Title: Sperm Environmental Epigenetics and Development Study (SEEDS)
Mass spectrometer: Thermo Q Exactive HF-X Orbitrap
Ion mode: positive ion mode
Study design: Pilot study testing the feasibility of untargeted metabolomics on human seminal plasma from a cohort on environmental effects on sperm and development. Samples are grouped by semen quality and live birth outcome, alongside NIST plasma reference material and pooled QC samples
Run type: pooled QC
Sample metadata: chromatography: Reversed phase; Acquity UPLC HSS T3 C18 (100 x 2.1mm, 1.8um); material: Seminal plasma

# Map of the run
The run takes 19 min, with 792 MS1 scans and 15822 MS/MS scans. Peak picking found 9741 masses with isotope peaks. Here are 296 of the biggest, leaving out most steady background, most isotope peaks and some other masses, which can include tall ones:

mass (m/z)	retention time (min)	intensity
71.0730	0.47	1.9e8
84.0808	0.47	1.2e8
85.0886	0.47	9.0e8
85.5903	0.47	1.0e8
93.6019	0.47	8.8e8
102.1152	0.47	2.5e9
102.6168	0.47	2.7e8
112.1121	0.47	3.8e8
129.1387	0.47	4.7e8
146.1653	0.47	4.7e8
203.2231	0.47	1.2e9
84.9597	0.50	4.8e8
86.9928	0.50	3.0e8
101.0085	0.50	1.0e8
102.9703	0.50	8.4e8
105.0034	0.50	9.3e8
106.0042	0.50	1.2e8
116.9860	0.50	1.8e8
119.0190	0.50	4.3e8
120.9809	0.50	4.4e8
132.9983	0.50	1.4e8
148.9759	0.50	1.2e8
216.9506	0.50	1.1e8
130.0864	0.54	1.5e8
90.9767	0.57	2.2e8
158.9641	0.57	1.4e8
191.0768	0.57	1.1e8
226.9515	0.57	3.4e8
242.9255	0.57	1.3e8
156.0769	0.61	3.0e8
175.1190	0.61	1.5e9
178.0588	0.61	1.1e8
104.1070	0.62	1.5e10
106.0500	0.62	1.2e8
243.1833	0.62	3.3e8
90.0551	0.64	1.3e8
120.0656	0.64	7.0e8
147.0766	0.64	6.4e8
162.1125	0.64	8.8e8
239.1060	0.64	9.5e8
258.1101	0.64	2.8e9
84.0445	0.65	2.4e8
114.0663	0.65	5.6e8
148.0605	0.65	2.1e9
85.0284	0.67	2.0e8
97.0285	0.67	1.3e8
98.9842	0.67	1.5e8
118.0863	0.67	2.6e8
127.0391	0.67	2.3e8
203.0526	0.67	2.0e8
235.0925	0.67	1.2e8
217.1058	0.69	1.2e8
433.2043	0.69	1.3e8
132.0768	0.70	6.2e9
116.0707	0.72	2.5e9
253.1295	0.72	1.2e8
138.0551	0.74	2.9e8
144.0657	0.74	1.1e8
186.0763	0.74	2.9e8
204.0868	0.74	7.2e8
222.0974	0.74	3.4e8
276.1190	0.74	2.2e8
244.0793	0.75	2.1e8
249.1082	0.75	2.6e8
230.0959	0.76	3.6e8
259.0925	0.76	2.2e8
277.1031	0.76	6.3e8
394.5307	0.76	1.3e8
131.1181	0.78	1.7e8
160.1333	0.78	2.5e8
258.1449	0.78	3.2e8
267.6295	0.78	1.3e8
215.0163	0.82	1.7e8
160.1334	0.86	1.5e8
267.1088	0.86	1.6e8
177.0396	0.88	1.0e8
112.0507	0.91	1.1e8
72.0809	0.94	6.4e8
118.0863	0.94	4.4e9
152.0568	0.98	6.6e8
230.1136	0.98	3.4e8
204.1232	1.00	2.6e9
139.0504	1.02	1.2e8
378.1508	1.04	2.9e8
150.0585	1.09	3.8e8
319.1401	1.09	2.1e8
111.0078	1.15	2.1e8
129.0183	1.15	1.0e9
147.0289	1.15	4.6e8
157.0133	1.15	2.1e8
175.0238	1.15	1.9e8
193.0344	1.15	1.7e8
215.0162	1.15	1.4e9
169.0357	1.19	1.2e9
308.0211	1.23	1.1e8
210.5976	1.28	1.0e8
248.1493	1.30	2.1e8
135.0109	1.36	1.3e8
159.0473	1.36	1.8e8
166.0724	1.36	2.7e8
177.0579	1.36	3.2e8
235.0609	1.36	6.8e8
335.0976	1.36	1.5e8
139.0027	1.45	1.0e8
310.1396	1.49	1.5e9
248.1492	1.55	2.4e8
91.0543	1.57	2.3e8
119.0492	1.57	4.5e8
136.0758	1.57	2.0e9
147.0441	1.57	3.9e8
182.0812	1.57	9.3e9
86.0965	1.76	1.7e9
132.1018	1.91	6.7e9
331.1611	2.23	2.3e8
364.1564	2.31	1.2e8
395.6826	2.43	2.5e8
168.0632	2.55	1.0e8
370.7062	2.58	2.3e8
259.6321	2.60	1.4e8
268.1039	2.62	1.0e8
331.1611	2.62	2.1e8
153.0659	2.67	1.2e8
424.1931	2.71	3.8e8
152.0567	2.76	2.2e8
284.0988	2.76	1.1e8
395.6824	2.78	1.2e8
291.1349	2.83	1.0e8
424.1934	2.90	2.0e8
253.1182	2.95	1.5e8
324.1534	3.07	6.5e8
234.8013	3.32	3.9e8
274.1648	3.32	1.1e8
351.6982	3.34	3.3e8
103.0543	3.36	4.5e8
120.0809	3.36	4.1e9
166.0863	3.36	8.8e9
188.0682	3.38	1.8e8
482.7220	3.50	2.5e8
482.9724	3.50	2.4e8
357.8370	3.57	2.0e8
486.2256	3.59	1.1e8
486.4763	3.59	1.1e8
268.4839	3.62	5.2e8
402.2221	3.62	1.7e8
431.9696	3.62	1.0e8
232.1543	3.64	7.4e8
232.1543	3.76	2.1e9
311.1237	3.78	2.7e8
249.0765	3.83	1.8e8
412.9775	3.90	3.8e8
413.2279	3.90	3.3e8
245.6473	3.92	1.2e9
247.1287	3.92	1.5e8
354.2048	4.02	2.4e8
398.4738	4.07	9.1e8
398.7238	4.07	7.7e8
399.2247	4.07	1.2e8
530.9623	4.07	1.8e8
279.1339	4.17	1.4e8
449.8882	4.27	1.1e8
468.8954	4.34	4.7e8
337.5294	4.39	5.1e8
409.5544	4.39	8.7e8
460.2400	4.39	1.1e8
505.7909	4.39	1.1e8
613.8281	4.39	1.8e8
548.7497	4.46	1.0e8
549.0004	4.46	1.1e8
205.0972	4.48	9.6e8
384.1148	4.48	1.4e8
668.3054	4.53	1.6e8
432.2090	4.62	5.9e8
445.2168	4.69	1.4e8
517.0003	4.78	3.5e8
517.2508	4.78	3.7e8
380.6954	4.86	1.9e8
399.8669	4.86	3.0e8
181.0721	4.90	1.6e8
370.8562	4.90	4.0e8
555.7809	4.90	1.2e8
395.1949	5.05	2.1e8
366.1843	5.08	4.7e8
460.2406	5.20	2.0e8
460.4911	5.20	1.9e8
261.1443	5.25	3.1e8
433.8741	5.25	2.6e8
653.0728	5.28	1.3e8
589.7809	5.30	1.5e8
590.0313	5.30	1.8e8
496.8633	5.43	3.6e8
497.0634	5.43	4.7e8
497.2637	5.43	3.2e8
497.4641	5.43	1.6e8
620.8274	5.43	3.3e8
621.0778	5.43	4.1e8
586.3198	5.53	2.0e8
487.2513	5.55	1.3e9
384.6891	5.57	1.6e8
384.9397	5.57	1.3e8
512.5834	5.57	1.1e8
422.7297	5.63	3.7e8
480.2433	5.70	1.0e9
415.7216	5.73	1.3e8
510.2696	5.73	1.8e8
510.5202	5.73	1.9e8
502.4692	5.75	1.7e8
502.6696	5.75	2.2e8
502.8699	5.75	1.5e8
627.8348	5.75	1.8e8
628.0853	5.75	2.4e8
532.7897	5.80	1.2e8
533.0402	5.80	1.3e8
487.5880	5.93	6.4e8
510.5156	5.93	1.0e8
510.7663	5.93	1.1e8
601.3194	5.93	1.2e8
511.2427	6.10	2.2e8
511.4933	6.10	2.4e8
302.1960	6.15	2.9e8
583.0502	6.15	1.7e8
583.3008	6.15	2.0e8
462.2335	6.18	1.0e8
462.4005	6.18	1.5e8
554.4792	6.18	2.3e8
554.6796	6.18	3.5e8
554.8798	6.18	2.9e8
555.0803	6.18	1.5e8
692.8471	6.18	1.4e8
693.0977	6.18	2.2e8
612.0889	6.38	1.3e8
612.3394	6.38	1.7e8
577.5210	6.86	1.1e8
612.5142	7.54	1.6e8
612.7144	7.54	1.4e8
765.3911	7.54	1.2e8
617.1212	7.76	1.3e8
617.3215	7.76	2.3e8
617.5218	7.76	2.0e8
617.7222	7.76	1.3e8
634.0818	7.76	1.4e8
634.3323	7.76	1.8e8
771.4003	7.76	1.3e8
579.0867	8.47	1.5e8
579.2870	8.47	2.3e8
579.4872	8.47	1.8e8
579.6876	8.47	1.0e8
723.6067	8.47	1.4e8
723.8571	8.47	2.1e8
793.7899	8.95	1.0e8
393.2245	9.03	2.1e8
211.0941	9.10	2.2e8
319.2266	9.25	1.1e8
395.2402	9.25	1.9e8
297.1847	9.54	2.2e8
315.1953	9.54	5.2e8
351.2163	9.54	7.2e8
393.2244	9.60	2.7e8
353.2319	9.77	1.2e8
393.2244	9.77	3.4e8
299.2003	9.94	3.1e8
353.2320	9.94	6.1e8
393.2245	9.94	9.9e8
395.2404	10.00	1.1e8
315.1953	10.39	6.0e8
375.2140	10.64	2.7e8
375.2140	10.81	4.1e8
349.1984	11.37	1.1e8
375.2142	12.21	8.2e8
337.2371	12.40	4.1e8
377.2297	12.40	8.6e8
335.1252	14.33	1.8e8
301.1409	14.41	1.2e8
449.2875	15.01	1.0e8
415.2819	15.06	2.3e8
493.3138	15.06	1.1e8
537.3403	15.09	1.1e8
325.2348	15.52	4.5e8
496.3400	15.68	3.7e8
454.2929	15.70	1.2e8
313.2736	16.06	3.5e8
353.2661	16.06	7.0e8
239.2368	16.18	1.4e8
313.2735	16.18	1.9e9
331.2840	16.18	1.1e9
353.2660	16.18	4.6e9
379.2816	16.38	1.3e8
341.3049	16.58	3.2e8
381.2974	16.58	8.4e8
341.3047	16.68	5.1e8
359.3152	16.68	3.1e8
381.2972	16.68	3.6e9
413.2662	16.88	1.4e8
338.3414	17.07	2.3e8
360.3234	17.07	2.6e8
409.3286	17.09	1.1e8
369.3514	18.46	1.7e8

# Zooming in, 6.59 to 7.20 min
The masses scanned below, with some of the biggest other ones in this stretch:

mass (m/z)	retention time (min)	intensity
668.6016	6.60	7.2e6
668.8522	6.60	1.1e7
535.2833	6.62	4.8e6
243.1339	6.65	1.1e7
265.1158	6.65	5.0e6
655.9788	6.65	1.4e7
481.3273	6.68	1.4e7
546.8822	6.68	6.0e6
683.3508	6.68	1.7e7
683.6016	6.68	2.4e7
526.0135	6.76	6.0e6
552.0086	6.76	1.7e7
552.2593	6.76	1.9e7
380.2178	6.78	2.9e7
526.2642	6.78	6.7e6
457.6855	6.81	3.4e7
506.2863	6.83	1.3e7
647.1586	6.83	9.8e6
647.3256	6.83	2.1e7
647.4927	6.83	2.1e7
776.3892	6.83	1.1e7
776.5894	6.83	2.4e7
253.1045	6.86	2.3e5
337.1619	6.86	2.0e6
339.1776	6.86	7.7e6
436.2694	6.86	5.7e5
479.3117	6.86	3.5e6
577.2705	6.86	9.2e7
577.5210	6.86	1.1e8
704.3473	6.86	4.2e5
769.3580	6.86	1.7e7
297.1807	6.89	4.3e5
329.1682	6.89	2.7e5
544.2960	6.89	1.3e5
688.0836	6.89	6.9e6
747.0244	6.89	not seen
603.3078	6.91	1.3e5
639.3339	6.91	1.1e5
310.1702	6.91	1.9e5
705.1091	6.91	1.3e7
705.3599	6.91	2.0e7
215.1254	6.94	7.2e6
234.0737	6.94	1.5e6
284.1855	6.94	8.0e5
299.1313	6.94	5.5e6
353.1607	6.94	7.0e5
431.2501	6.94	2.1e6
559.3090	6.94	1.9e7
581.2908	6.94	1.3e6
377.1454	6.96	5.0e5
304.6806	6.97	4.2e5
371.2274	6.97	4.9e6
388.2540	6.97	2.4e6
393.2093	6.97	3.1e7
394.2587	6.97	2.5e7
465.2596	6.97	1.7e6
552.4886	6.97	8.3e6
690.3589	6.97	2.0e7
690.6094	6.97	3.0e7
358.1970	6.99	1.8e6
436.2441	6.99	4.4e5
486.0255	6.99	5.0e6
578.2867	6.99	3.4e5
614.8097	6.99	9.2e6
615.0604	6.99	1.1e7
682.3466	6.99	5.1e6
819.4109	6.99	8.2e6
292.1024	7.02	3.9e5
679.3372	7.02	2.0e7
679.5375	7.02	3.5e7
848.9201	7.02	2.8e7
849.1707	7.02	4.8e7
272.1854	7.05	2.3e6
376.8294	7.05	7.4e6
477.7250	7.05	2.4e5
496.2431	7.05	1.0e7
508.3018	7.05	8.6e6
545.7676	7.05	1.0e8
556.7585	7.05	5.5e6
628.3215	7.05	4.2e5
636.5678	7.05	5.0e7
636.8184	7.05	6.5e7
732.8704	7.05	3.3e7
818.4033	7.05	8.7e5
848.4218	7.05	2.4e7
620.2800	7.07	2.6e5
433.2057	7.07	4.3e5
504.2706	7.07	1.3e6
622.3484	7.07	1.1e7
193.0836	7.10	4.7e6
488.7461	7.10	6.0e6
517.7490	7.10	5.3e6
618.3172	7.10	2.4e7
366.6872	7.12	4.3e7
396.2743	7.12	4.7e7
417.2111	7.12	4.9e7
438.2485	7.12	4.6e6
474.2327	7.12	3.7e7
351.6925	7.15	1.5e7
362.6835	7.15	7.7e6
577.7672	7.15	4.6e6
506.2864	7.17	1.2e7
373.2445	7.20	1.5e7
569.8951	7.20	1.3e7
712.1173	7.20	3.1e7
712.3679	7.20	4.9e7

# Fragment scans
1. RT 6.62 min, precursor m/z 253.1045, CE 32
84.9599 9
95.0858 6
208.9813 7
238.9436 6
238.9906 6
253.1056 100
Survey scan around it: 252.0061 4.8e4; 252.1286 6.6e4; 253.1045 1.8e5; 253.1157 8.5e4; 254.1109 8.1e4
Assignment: Likely inorganic or metal-containing ion.

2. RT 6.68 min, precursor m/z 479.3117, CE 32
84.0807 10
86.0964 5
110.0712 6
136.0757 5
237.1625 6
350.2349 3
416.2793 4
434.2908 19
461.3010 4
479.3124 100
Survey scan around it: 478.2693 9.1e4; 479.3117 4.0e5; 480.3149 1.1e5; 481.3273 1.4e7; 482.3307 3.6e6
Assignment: Composition C26H43N2O6+; not identified further. A better scan would help confirm this.
Annotated peaks:
84.0807 C5H10N+
86.0964 C5H12N+
136.0757 C8H10NO+
350.2349 C23H30N2O+•
416.2793 C25H38NO4+ (loss of CH5NO2)
434.2908 C25H40NO5+ (loss of CH3NO)
461.3010 C26H41N2O5+ (loss of H2O)
479.3124 C26H43N2O6+ (precursor)

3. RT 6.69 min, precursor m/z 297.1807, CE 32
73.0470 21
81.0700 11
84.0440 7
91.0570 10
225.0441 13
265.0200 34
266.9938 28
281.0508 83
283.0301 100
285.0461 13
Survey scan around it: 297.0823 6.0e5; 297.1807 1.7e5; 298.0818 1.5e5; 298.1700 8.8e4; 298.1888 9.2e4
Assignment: Likely magnesium adduct ion: MgC17H25N2O+. The spectrum may be mixed.

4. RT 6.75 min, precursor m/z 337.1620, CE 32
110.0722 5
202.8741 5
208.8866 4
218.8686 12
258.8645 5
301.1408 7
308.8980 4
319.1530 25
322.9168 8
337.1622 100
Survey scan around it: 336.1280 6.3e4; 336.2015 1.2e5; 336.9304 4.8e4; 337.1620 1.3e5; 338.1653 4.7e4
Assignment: Ion C16H26NaO6+, likely [M+Na]+ of C16H26O6; structure open.

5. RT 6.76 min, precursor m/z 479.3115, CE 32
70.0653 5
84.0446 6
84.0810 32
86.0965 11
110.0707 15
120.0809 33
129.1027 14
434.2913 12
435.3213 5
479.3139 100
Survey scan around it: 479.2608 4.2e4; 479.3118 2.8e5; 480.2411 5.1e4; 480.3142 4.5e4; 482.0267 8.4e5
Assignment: Composition C26H43N2O6+; not identified further. A better scan would help confirm this.
Annotated peaks:
70.0653 C4H8N+
84.0446 C4H6NO+
84.0810 C5H10N+
86.0965 C5H12N+
120.0809 C8H10N+
129.1027 C6H13N2O+
434.2913 C25H40NO5+ (loss of CH3NO)
435.3213 C25H43N2O4+ (loss of CO2)
479.3139 C26H43N2O6+ (precursor)

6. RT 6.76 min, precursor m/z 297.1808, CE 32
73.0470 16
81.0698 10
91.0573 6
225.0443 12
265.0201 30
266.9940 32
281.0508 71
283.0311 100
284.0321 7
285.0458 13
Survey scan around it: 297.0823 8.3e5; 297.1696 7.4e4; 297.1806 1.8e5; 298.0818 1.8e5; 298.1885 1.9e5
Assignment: Likely magnesium adduct ion: MgC17H25N2O+. The spectrum may be mixed.

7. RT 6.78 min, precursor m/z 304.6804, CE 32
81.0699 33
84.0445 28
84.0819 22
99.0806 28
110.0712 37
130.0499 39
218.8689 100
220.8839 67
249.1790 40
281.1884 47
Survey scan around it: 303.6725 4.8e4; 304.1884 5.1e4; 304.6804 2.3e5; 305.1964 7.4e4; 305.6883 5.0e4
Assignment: Fragments with one fitting formula: 99.0806 C6H11O+, 84.0445 C4H6NO+, 81.0699 C6H9+. Possible markers: 84.0445 (glutamate or glutamine fragment). No formula scored well. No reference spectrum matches.

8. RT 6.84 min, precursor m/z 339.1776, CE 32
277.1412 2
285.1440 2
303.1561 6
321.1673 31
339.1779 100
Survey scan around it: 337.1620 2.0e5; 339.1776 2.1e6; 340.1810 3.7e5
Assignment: Composition C16H28NaO6+; not identified further.
Candidates for C16H28O6 [M+Na]+, with the chance of each:
20% CC(O)CCCC(O)C=CC1C(O)CC(O)C1CCC(=O)O
9% 2,3,4,5-tetranor-thromboxane B1, CCCCCC(O)C=CC1OC(O)CC(O)C1CCC(=O)O
71% none of these
Annotated peaks:
277.1412 C14H22NaO4+ (loss of C2H6O2)
321.1673 C16H26NaO5+ (loss of H2O)
339.1779 C16H28NaO6+ (precursor)

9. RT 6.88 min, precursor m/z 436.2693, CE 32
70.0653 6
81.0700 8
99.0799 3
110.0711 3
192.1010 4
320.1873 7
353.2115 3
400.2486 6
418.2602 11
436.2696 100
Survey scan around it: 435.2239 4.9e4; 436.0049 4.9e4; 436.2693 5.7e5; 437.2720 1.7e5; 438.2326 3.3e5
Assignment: Composition C24H38NO6+; not identified further.
Annotated peaks:
70.0653 C4H8N+
81.0700 C6H9+
99.0799 C6H11O+
353.2115 C23H29O3+
400.2486 C24H34NO4+ (loss of 2 H2O)
418.2602 C24H36NO5+ (loss of H2O)
436.2696 C24H38NO6+ (precursor)

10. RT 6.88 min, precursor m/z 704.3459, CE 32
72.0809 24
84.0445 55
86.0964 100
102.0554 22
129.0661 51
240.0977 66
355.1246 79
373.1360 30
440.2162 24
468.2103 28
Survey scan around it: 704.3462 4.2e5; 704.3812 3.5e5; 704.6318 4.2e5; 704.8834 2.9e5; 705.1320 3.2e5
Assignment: Ion C29H50N7O13+, likely [M+H]+ of C29H49N7O13; structure open.
Annotated peaks:
72.0809 C4H10N+
84.0445 C4H6NO+
86.0964 C5H12N+
102.0554 C4H8NO2+
129.0661 C5H9N2O2+
240.0977 C10H14N3O4+
373.1360 C14H21N4O8+
440.2162 C21H32N2O8+•
468.2103 C20H30N5O8+

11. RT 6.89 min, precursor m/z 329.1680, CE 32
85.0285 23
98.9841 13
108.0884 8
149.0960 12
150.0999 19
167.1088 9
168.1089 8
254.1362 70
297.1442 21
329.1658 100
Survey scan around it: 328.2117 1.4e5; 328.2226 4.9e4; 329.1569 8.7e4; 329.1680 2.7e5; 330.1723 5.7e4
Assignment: Losses from the precursor: C2H5NO2 to 254.1362. Fragments with one fitting formula: 149.0960 C10H13O+, 85.0285 C4H5O2+. No formula scored well. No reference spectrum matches.

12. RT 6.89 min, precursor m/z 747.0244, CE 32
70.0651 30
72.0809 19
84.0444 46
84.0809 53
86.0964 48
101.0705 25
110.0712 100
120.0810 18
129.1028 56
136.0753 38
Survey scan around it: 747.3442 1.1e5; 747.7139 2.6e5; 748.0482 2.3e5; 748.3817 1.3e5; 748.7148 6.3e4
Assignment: Fragments with one fitting formula: 129.1028 C6H13N2O+, 120.0810 C8H10N+, 110.0712 C5H8N3+, 101.0705 C4H9N2O+, 86.0964 C5H12N+, 84.0809 C5H10N+, 84.0444 C4H6NO+, 72.0809 C4H10N+, 70.0651 C4H8N+. Possible markers: 120.0810 (phenylalanine immonium), 110.0712 (histidine immonium), 86.0964 (leucine or isoleucine immonium). No formula scored well. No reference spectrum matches.

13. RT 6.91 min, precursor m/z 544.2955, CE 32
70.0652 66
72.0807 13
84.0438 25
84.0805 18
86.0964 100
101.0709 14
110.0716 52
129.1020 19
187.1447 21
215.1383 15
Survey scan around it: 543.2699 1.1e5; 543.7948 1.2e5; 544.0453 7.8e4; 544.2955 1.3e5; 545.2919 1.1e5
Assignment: Fragments with one fitting formula: 129.1020 C6H13N2O+, 110.0716 C5H8N3+, 101.0709 C4H9N2O+, 86.0964 C5H12N+, 84.0805 C5H10N+, 84.0438 C4H6NO+, 72.0807 C4H10N+, 70.0652 C4H8N+. Possible markers: 110.0716 (histidine immonium), 86.0964 (leucine or isoleucine immonium), 84.0805 (lysine or pipecolate immonium). No formula scored well. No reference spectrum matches. The spectrum may be mixed.

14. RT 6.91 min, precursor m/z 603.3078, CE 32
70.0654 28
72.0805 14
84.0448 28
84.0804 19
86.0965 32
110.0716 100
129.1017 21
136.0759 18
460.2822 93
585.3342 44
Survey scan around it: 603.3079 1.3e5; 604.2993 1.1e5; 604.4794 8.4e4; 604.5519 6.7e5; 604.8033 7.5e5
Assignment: Fragments with one fitting formula: 136.0759 C8H10NO+, 110.0716 C5H8N3+, 86.0965 C5H12N+, 84.0804 C5H10N+, 84.0448 C4H6NO+, 72.0805 C4H10N+, 70.0654 C4H8N+. Possible markers: 136.0759 (tyrosine immonium), 110.0716 (histidine immonium), 86.0965 (leucine or isoleucine immonium). No formula scored well. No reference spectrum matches. The spectrum may be mixed.

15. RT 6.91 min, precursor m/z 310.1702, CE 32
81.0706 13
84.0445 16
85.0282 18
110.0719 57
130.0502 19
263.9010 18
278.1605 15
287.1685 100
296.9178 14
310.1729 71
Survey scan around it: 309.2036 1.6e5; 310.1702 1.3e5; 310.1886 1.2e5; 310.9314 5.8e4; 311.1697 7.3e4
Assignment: Fragments with one fitting formula: 85.0282 C4H5O2+, 84.0445 C4H6NO+, 81.0706 C6H9+. Possible markers: 84.0445 (glutamate or glutamine fragment). No formula scored well. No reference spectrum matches.

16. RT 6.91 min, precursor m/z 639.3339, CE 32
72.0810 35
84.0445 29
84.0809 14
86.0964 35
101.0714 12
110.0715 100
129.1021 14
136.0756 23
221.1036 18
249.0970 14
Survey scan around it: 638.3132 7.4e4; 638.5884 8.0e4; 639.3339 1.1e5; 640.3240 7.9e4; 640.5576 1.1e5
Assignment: Fragments with one fitting formula: 136.0756 C8H10NO+, 129.1021 C6H13N2O+, 110.0715 C5H8N3+, 101.0714 C4H9N2O+, 86.0964 C5H12N+, 84.0809 C5H10N+, 84.0445 C4H6NO+, 72.0810 C4H10N+. Possible markers: 136.0756 (tyrosine immonium), 110.0715 (histidine immonium), 86.0964 (leucine or isoleucine immonium). No formula scored well. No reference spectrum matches. The spectrum may be mixed.

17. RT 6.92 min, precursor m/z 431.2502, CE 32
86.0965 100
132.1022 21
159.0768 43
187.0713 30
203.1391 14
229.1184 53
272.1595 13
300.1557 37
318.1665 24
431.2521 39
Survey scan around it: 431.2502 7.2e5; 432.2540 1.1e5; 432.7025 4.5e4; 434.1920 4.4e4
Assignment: Ion C19H35N4O7+, likely [M+H]+ of C19H34N4O7; structure open.
Annotated peaks:
86.0965 C5H12N+
132.1022 C6H14NO2+
159.0768 C6H11N2O3+
187.0713 C7H11N2O4+
203.1391 C9H19N2O3+
229.1184 C10H17N2O4+
300.1557 C13H22N3O5+
318.1665 C13H24N3O6+
431.2521 C19H35N4O7+ (precursor)

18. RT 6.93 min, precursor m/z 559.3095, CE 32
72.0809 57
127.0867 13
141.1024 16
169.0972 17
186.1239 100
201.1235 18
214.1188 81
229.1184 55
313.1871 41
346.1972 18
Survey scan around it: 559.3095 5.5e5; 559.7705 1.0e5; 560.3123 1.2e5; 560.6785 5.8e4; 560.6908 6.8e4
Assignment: Ion C24H43N6O9+, likely [M+H]+ of C24H42N6O9; structure open. Likely class: Carboxylic acids and derivatives.
Candidates for C24H42N6O9 [M+H]+, with the chance of each:
15% CC(C)C(NC(=O)C(CCC(=O)O)NC(=O)C(NC(=O)C(NC(=O)C(N)CC(N)=O)C(C)C)C(C)C)C(=O)O (in silico)
85% none of these
Annotated peaks:
72.0809 C4H10N+
127.0867 C6H11N2O+
141.1024 C7H13N2O+
169.0972 C8H13N2O2+
186.1239 C8H16N3O2+
201.1235 C9H17N2O3+
214.1188 C9H16N3O3+
229.1184 C10H17N2O4+
346.1972 C15H28N3O6+

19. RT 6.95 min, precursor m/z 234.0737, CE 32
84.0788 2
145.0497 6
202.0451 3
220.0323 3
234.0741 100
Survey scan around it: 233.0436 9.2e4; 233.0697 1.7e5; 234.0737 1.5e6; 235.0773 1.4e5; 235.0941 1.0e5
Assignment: Ion formula probably C10H13NNaO4+.

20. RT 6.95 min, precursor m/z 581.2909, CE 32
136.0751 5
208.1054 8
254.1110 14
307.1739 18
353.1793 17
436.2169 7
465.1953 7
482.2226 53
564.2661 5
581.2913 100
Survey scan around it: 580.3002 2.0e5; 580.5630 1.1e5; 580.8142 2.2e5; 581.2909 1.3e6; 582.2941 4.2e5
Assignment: Comes out with scan 18, and together they fit one molecule, C24H42N6O9, as [M+H]+ there and [M+Na]+ here. The ion is then C24H42N6NaO9+.
Candidates for C24H42N6O9 [M+Na]+, with the chance of each:
18% CC(C)C(NC(=O)C(CCC(=O)O)NC(=O)C(NC(=O)C(NC(=O)C(N)CC(N)=O)C(C)C)C(C)C)C(=O)O (in silico)
82% none of these
Annotated peaks:
136.0751 C8H10NO+
208.1054 C8H15N3NaO2+
254.1110 C9H17N3NaO4+
436.2169 C18H31N5NaO6+
465.1953 C19H30N4NaO8+
482.2226 C19H33N5NaO8+ (loss of C5H9NO)
564.2661 C24H39N5NaO9+ (loss of NH3)
581.2913 C24H42N6NaO9+ (precursor)

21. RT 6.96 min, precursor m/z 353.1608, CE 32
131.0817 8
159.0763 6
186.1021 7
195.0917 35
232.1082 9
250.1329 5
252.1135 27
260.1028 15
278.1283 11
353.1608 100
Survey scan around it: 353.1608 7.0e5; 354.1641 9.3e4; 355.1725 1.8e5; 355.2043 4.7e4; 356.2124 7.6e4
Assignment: Level 4: C19H20N4O3 | [M+H]+.
Annotated peaks:
131.0817 C5H11N2O2+
159.0763 C6H11N2O3+
186.1021 C11H12N3+
195.0917 C13H11N2+
232.1082 C12H14N3O2+
252.1135 C15H14N3O+
260.1028 C13H14N3O3+ (loss of C6H7N)
278.1283 C17H16N3O+ (loss of C2H5NO2)
353.1608 C19H21N4O3+ (precursor)

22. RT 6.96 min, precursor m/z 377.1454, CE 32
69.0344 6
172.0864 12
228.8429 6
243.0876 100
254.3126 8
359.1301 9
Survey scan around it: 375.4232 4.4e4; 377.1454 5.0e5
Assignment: [M+H]+ of C17H20N4O6, probably Riboflavin, Cc1cc2nc3c(=O)[nH]c(=O)nc-3n(CC(O)C(O)C(O)CO)c2cc1C. Likely class: Pteridines and derivatives.
Candidates for C17H20N4O6 [M+H]+, with the chance of each:
89% Riboflavin, Cc1cc2nc3c(=O)[nH]c(=O)nc-3n(CC(O)C(O)C(O)CO)c2cc1C
11% none of these
Annotated peaks:
69.0344 C4H5O+
172.0864 C10H10N3+
243.0876 C12H11N4O2+ (*n1c2nc(=O)[nH]c(=O)c-2nc2cc(C)c(C)cc21)

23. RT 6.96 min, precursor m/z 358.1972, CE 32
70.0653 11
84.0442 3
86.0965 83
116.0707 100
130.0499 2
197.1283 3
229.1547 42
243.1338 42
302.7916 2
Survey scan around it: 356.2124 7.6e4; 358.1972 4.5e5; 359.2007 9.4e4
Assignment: Ion C16H28N3O6+, likely [M+H]+ of C16H27N3O6; structure open. Likely class: Carboxylic acids and derivatives.
Candidates for C16H27N3O6 [M+H]+, with the chance of each:
12% CCC(C)C(NC(=O)C(CO)NC(C)=O)C(=O)N1CCCC1C(=O)O (in silico)
88% none of these
Annotated peaks:
70.0653 C4H8N+
86.0965 C5H12N+
116.0707 C5H10NO2+
229.1547 C11H21N2O3+
243.1338 C11H19N2O4+

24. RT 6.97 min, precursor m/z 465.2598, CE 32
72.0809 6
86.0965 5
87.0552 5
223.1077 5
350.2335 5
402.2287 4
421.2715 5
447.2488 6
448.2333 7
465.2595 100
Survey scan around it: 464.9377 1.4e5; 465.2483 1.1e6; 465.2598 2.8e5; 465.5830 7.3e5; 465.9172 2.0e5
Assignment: Composition C24H37N2O7+; not identified further.
Annotated peaks:
72.0809 C4H10N+
86.0965 C5H12N+
87.0552 C3H7N2O+
223.1077 C11H15N2O3+
350.2335 C20H32NO4+
402.2287 C23H32NO5+ (loss of CH5NO2)
421.2715 C23H37N2O5+ (loss of CO2)
447.2488 C24H35N2O6+ (loss of H2O)
448.2333 C24H34NO7+ (loss of NH3)
465.2595 C24H37N2O7+ (precursor)

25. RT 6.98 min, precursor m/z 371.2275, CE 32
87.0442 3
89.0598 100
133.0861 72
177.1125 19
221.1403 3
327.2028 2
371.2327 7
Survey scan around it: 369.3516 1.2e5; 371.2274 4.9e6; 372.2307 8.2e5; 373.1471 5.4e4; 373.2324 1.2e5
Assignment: Composition C16H35O9+; not identified further. Likely class: Organooxygen compounds.
Annotated peaks:
89.0598 C4H9O2+
133.0861 C6H13O3+
177.1125 C8H17O4+

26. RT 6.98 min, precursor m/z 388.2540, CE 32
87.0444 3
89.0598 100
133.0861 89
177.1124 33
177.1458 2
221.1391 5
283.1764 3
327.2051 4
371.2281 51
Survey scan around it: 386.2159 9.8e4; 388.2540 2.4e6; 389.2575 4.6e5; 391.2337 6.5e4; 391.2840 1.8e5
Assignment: Appears at about the same time as scan 25, and the two masses fit one molecule, C16H34O9, as [M+H]+ there and [M+NH4]+ here. Best structure, with high confidence: Octaethylene glycol, OCCOCCOCCOCCOCCOCCOCCOCCO (C16H34O9, [M+NH4]+). Likely class: Organooxygen compounds.
Candidates for C16H34O9 [M+NH4]+, with the chance of each:
92% Octaethylene glycol, OCCOCCOCCOCCOCCOCCOCCOCCO
8% none of these
Annotated peaks:
89.0598 C4H9O2+ (*CCOCCO)
133.0861 C6H13O3+ (*CCOCCOCCO)
177.1124 C8H17O4+ (*CCOCCOCCOCCO)
371.2281 C16H35O9+ (loss of NH3)

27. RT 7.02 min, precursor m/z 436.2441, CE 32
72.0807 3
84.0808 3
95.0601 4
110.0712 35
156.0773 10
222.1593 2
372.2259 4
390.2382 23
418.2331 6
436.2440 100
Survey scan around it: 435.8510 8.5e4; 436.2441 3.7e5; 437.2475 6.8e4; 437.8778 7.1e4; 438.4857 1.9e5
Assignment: Ion C22H34N3O6+, likely [M+H]+ of C22H33N3O6; structure open. Likely class: Carboxylic acids and derivatives.
Annotated peaks:
72.0807 C4H10N+
84.0808 C5H10N+
95.0601 C5H7N2+
110.0712 C5H8N3+
156.0773 C6H10N3O2+
222.1593 C12H20N3O+
372.2259 C18H32N2O6+•
390.2382 C21H32N3O4+ (loss of CH2O2)
418.2331 C22H32N3O5+ (loss of H2O)
436.2440 C22H34N3O6+ (precursor)

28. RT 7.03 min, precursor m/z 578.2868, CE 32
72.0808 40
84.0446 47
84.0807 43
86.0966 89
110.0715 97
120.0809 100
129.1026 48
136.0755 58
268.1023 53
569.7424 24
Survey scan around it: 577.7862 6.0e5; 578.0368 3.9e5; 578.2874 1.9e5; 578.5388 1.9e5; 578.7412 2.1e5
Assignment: Ion formula probably C24H44N5O9S+. The call may need more than this one scan. The spectrum may be mixed.
Annotated peaks:
72.0808 C4H10N+
84.0446 C4H6NO+
84.0807 C5H10N+
86.0966 C5H12N+
110.0715 C5H8N3+
120.0809 C8H10N+
129.1026 C6H13N2O+
136.0755 C8H10NO+
268.1023 C9H18NO8+

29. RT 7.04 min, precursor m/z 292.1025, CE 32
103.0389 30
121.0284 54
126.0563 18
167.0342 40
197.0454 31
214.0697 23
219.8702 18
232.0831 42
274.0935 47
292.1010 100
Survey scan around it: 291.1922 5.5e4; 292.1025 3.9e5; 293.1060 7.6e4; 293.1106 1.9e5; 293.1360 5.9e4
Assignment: Fragments with one fitting formula: 103.0389 C4H7O3+. No formula scored well. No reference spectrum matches.

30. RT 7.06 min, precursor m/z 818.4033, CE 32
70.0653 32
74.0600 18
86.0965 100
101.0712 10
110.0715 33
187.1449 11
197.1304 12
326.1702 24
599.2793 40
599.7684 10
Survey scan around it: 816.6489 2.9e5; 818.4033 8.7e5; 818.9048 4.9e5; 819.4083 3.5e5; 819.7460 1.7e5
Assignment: Fragments with one fitting formula: 110.0715 C5H8N3+, 101.0712 C4H9N2O+, 86.0965 C5H12N+, 74.0600 C3H8NO+, 70.0653 C4H8N+. Possible markers: 110.0715 (histidine immonium), 86.0965 (leucine or isoleucine immonium), 70.0653 (proline immonium). No formula scored well. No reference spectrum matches.

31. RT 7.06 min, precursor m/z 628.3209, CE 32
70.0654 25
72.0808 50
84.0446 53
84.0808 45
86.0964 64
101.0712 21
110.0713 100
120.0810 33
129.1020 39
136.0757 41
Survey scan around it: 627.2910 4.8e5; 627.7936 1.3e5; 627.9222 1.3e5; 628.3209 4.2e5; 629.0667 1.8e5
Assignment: Fragments with one fitting formula: 136.0757 C8H10NO+, 129.1020 C6H13N2O+, 120.0810 C8H10N+, 110.0713 C5H8N3+, 101.0712 C4H9N2O+, 86.0964 C5H12N+, 84.0808 C5H10N+, 84.0446 C4H6NO+, 72.0808 C4H10N+, 70.0654 C4H8N+. Possible markers: 136.0757 (tyrosine immonium), 120.0810 (phenylalanine immonium), 110.0713 (histidine immonium). No formula scored well. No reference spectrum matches. The spectrum may be mixed.

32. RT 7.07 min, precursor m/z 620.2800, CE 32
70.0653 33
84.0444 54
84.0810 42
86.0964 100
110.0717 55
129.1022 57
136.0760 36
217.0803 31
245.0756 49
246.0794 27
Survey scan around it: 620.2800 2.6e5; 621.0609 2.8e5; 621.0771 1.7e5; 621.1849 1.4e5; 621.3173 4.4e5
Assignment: Fragments with one fitting formula: 136.0760 C8H10NO+, 129.1022 C6H13N2O+, 110.0717 C5H8N3+, 86.0964 C5H12N+, 84.0810 C5H10N+, 84.0444 C4H6NO+, 70.0653 C4H8N+. Possible markers: 136.0760 (tyrosine immonium), 110.0717 (histidine immonium), 86.0964 (leucine or isoleucine immonium). Candidate ion formulas, none certain: C22H46N5O13S+ 0.15. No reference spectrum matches. The spectrum may be mixed.

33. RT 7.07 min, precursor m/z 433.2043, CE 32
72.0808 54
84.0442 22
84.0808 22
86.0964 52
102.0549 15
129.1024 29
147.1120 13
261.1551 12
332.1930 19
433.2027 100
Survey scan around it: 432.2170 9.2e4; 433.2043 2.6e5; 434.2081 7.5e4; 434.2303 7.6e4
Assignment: Fragments with one fitting formula: 129.1024 C6H13N2O+, 102.0549 C4H8NO2+, 86.0964 C5H12N+, 84.0808 C5H10N+, 84.0442 C4H6NO+, 72.0808 C4H10N+. Possible markers: 86.0964 (leucine or isoleucine immonium), 84.0808 (lysine or pipecolate immonium), 84.0442 (glutamate or glutamine fragment). Candidate ion formulas, none certain: C16H29N6O8+ 0.20. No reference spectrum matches.

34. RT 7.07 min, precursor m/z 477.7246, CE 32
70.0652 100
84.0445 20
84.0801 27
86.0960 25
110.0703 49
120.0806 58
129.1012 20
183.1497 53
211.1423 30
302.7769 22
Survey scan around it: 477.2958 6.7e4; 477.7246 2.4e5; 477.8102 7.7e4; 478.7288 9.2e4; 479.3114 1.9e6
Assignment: Fragments with one fitting formula: 120.0806 C8H10N+, 86.0960 C5H12N+, 84.0445 C4H6NO+, 70.0652 C4H8N+. Possible markers: 120.0806 (phenylalanine immonium), 86.0960 (leucine or isoleucine immonium), 84.0445 (glutamate or glutamine fragment). No formula scored well. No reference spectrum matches.

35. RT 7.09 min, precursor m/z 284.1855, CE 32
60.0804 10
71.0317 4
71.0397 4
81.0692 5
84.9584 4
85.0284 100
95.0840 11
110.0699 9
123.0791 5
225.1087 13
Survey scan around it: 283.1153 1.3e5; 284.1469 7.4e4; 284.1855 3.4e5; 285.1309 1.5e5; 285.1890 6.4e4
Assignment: Composition C15H26NO4+; not identified further. Likely class: Fatty Acyls. A better scan would help confirm this.
Annotated peaks:
60.0804 C3H10N+
81.0692 C6H9+
85.0284 C4H5O2+

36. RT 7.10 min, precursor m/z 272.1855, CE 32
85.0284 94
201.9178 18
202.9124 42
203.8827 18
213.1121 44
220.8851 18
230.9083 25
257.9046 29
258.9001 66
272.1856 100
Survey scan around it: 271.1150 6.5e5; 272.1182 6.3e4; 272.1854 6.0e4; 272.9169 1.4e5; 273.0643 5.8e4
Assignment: Losses from the precursor: C3H9N to 213.1121. Fragments with one fitting formula: 85.0284 C4H5O2+. No formula scored well. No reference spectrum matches. The spectrum may be mixed.

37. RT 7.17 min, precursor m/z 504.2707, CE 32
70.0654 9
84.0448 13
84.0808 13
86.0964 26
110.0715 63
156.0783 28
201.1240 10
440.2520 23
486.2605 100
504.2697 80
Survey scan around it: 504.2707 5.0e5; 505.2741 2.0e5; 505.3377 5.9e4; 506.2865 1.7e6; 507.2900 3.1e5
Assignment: Ion C26H38N3O7+, likely [M+H]+ of C26H37N3O7; structure open.
Annotated peaks:
70.0654 C4H8N+
84.0448 C4H6NO+
84.0808 C5H10N+
86.0964 C5H12N+
110.0715 C5H8N3+
201.1240 C9H17N2O3+
440.2520 C22H36N2O7+•
486.2605 C26H36N3O6+ (loss of H2O)
504.2697 C26H38N3O7+ (precursor)

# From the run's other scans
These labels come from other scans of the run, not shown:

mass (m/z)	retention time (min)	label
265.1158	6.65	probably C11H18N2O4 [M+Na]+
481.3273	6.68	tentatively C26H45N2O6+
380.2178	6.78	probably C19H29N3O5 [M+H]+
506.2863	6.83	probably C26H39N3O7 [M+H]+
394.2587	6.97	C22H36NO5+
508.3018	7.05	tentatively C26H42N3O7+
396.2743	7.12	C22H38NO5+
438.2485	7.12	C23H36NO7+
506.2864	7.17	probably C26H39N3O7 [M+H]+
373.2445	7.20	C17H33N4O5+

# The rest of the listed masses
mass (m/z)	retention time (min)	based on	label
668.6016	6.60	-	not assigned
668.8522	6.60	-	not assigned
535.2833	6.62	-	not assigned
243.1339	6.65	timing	probably [M+H]+ of the molecule that gives 265.1158 (C11H18N2O4)
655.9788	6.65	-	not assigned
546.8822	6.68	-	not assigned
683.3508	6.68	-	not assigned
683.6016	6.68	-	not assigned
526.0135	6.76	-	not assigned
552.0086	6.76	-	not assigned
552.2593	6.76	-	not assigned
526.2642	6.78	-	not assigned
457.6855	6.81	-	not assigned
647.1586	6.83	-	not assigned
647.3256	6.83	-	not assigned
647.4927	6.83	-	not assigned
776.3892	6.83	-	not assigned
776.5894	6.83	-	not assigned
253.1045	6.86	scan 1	probably an inorganic or metal-containing ion
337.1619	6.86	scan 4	probably C16H26O6 [M+Na]+
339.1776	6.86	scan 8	C16H28NaO6+
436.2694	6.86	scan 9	C24H38NO6+
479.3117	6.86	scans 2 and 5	probably C26H43N2O6+
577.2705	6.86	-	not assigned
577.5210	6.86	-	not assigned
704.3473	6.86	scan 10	probably C29H49N7O13 [M+H]+
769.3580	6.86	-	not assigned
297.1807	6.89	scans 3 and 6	probably a magnesium adduct ion
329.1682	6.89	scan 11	not assigned
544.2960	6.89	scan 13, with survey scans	probably an isotope peak of 543.7928
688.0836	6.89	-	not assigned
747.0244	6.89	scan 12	not assigned
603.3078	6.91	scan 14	not assigned
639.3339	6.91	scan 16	not assigned
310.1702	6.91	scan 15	not assigned
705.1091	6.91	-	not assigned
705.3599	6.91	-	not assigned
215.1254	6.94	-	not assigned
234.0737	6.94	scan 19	tentatively C10H13NNaO4+
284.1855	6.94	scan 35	probably C15H26NO4+
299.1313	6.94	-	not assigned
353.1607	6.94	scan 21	probably C19H20N4O3 [M+H]+
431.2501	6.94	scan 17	probably C19H34N4O7 [M+H]+
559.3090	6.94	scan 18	probably C24H42N6O9 [M+H]+
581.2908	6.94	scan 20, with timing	probably [M+Na]+ of the molecule that gives 559.3090 (C24H42N6O9)
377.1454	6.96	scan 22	likely Riboflavin, C17H20N4O6 [M+H]+
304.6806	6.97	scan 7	not assigned
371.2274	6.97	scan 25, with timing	probably [M+H]+ of the molecule that gives 388.2540 (Octaethylene glycol), usually a lab contaminant
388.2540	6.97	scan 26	Octaethylene glycol, C16H34O9 [M+NH4]+, usually a lab contaminant
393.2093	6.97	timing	probably [M+Na]+ of the molecule that gives 388.2540 (Octaethylene glycol), usually a lab contaminant
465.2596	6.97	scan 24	C24H37N2O7+
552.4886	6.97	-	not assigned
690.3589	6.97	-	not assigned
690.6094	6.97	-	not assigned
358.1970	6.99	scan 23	probably C16H27N3O6 [M+H]+
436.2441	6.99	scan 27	probably C22H33N3O6 [M+H]+
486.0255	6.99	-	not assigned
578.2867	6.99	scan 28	tentatively C24H44N5O9S+ (the spectrum may be mixed)
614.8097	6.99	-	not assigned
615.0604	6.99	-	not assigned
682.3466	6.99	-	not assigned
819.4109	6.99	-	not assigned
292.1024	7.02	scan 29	not assigned
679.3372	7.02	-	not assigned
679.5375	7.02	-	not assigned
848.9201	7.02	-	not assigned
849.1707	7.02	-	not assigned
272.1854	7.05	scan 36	not assigned
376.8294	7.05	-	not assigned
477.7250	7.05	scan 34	not assigned
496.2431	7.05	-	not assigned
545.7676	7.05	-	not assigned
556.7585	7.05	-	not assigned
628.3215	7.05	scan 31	not assigned
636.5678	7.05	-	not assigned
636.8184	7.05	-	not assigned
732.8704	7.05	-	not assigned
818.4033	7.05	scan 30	not assigned
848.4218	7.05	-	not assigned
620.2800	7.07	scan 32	not assigned
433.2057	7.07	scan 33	not assigned
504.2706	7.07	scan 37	probably C26H37N3O7 [M+H]+
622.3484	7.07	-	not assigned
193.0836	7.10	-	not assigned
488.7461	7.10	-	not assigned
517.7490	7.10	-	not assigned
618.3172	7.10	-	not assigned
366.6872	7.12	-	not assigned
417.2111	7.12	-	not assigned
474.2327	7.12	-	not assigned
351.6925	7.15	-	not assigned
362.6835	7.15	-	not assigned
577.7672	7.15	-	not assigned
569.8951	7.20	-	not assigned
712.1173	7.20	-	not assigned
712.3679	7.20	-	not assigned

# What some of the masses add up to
- At 6.65 min, 2 masses probably come from one molecule, C11H18N2O4: 265.1158 [M+Na]+ and 243.1339 [M+H]+.
- At 6.94 min, 2 masses probably come from one molecule, C24H42N6O9: 559.3090 [M+H]+ and 581.2908 [M+Na]+.
- At 6.97 min, 3 masses probably come from one molecule, Octaethylene glycol (C16H34O9), usually a lab contaminant: 388.2540 [M+NH4]+, 371.2274 [M+H]+ and 393.2093 [M+Na]+.